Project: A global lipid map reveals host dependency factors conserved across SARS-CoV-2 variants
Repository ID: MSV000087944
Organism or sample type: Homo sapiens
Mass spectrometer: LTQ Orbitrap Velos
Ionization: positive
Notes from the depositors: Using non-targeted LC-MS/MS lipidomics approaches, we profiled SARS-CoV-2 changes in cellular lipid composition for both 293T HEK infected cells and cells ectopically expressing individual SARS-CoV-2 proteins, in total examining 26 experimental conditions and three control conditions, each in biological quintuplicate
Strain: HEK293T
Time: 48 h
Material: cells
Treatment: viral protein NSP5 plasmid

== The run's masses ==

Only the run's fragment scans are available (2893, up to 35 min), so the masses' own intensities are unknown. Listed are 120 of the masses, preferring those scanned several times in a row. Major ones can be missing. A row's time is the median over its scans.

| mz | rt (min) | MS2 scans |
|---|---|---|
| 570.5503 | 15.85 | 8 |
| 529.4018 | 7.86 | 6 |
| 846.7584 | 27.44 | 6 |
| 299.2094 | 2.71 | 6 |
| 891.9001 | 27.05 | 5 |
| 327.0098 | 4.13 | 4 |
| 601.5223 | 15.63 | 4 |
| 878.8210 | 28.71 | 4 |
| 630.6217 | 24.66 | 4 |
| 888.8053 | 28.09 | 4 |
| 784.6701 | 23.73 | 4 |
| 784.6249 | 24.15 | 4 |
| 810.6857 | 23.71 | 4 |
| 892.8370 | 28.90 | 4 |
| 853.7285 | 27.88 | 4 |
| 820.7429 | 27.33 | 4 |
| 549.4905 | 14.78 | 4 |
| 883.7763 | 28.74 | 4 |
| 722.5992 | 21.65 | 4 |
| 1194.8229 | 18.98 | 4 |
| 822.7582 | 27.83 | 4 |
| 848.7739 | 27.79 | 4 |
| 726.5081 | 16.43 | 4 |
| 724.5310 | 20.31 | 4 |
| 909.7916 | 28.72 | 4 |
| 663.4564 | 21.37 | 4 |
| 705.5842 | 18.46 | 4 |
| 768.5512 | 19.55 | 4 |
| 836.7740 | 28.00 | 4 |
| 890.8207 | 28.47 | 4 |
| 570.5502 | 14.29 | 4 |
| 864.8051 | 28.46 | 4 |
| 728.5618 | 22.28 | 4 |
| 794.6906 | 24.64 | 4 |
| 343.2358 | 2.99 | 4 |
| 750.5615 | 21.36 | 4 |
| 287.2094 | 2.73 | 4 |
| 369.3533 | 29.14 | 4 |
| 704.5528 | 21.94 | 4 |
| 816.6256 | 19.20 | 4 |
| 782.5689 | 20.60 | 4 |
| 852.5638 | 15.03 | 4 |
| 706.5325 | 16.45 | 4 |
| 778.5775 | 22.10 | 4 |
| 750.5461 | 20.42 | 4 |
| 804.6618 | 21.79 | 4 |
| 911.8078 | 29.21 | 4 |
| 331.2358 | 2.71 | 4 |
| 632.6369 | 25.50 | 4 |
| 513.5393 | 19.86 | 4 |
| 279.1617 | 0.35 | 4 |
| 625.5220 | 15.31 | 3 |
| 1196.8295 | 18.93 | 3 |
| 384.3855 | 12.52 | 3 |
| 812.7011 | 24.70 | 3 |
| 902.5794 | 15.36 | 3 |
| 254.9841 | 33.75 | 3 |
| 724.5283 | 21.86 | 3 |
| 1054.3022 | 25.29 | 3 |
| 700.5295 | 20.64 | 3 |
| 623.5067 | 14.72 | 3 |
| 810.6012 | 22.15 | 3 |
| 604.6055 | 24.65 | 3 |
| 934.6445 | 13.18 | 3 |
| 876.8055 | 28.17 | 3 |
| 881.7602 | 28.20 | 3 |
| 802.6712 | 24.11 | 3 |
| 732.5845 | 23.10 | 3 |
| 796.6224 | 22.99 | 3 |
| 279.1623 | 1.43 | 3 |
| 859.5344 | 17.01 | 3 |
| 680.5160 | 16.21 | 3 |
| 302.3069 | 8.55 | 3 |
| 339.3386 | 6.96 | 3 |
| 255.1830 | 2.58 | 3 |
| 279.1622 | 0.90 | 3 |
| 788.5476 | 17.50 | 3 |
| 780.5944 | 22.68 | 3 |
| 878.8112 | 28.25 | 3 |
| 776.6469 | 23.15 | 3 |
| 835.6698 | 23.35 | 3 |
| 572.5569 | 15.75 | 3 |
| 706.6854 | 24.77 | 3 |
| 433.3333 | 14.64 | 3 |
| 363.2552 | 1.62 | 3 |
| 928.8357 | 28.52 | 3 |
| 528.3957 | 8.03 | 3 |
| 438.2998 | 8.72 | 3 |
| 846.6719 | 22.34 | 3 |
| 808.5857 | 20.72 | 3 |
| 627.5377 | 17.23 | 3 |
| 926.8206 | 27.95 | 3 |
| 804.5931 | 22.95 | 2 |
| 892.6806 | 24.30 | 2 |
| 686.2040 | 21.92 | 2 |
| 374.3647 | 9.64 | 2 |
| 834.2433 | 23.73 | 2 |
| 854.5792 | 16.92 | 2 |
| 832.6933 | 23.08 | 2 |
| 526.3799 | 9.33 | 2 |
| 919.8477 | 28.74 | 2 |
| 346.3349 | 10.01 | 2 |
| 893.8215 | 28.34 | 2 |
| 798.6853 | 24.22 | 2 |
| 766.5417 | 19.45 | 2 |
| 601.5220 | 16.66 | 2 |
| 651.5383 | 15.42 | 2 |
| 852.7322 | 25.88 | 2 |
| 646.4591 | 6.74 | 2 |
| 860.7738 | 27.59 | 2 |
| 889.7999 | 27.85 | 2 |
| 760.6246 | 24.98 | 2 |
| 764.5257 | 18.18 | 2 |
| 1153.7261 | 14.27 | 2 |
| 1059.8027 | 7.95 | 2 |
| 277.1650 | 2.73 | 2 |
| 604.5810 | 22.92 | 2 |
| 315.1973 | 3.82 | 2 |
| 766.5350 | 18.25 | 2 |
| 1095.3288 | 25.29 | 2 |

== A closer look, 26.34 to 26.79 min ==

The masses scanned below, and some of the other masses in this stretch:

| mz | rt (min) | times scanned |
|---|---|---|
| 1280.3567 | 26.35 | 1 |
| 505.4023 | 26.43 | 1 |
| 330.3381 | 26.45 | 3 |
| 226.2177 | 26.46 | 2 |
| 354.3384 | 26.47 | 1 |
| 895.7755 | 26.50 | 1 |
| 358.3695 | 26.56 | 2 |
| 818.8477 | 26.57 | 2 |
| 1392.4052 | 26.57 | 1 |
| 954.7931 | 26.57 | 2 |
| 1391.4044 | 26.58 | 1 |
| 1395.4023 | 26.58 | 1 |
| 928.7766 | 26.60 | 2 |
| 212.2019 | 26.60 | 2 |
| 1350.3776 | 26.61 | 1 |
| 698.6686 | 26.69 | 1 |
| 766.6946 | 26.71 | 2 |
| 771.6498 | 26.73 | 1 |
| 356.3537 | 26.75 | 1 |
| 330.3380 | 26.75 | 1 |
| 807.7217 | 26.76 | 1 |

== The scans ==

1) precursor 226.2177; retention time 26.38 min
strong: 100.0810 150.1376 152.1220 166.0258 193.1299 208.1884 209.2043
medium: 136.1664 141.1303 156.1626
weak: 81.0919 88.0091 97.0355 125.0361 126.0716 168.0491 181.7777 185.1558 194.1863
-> Ion formula probably C14H28NO+. A better scan would help confirm this. Much of the strong signal is not assigned to this ion.

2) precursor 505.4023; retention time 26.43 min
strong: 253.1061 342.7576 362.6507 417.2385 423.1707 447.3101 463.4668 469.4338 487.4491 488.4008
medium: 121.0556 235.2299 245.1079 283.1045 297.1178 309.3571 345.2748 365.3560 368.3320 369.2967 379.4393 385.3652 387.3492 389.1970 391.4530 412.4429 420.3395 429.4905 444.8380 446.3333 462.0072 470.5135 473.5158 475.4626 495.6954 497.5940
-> Ion formula probably C30H53N2O4+. A better scan would help confirm this. Much of the strong signal is not assigned to this ion.

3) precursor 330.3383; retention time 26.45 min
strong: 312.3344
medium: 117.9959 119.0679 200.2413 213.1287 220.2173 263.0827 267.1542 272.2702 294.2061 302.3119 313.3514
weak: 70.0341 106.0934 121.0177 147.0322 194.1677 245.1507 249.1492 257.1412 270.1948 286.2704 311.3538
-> Ion formula probably C20H44NO2+. A better scan would help confirm this. Much of the strong signal is not assigned to this ion.

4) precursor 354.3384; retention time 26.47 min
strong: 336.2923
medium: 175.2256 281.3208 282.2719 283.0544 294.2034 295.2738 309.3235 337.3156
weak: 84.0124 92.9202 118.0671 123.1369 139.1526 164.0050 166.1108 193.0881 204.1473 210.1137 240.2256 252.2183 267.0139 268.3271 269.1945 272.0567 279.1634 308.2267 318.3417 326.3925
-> Ion formula probably C22H44NO2+. Much of the strong signal is not assigned to this ion.

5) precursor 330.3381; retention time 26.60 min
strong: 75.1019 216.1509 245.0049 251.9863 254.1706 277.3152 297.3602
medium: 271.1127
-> Ion formula probably C20H44NO2+. Much of the strong signal is not assigned to this ion.

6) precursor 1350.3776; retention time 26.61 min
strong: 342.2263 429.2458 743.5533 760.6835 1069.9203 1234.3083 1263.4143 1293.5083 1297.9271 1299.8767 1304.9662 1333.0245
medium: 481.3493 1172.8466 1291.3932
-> Likely siloxane background ion. A better scan would help confirm this. (p = 0.93)

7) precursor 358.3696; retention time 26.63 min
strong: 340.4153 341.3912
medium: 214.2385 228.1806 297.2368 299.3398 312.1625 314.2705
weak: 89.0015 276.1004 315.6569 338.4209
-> Ion formula probably C22H48NO2+. Much of the strong signal is not assigned to this ion.

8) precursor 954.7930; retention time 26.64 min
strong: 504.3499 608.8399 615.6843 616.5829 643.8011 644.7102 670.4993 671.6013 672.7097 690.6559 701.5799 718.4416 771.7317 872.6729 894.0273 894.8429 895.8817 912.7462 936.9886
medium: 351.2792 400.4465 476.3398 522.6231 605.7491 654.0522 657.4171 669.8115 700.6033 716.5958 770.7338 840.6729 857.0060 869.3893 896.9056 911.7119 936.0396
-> Ion formula probably C56H109NO8P+. This ion alone may not settle the call.

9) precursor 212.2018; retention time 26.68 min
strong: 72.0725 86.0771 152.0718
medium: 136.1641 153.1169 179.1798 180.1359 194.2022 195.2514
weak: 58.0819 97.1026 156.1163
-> Ion formula probably C13H26NO+. A better scan would help confirm this. Much of the strong signal is not assigned to this ion.

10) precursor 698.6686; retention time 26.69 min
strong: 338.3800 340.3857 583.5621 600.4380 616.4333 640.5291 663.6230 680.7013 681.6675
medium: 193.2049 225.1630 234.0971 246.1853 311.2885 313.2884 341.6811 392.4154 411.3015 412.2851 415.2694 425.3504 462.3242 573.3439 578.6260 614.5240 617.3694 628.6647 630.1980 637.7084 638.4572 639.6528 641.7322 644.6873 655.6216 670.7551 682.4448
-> Ion formula probably C43H88NO5+.

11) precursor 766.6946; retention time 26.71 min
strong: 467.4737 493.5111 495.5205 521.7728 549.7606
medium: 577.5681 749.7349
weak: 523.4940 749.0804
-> Composition C47H92NO6+; not identified further. A better scan would help confirm this. Much of the strong signal is not assigned to this ion.

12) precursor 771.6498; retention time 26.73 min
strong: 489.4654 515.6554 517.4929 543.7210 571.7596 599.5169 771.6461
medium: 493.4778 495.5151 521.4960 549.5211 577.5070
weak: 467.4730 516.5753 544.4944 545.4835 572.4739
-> Composition C47H88NaO6+; not identified further. This ion alone may not settle the call. Much of the strong signal is not assigned to this ion.

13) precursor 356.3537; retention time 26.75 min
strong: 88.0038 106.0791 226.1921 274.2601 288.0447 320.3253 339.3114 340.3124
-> Ion formula probably C22H46NO2+.

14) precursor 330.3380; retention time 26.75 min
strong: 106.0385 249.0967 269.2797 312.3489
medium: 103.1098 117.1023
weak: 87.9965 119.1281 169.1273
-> Ion formula probably C20H44NO2+. Much of the strong signal is not assigned to this ion.

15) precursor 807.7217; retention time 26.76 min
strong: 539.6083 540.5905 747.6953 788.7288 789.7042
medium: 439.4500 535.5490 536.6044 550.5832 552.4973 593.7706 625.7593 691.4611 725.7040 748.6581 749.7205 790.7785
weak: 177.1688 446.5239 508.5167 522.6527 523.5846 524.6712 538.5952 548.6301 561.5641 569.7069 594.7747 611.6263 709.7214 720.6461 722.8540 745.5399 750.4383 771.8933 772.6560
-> Ion formula probably C49H95N2O6+. This ion alone may not settle the call.

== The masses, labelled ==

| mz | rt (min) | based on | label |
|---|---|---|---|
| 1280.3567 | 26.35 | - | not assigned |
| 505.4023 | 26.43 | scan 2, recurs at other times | tentatively C30H53N2O4+ (the spectrum may be mixed) (perhaps background, or a peak's tail) |
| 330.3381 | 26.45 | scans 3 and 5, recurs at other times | tentatively C20H44NO2+ (the spectrum may be mixed) (perhaps background, or a peak's tail) |
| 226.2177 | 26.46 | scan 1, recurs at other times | tentatively C14H28NO+ (the spectrum may be mixed) (perhaps background, or a peak's tail) |
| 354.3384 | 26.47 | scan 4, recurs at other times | tentatively C22H44NO2+ (the spectrum may be mixed) (perhaps background, or a peak's tail) |
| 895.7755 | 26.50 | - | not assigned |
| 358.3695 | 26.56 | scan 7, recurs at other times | tentatively C22H48NO2+ (the spectrum may be mixed) (perhaps background, or a peak's tail) |
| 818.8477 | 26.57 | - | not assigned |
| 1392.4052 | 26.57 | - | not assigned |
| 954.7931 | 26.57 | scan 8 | tentatively C56H109NO8P+ |
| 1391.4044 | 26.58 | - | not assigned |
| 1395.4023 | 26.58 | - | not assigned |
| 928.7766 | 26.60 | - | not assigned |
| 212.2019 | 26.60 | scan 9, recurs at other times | tentatively C13H26NO+ (the spectrum may be mixed) (perhaps background, or a peak's tail) |
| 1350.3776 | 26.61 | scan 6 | probably a siloxane background ion |
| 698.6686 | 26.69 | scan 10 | tentatively C43H88NO5+ |
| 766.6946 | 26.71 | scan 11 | probably C47H92NO6+ (the spectrum may be mixed) |
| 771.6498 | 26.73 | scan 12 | probably C47H88NaO6+ (the spectrum may be mixed) |
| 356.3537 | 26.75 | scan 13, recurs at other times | tentatively C22H46NO2+ (perhaps background, or a peak's tail) |
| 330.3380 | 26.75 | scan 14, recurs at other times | tentatively C20H44NO2+ (the spectrum may be mixed) (perhaps background, or a peak's tail) |
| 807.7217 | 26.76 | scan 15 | tentatively C49H95N2O6+ |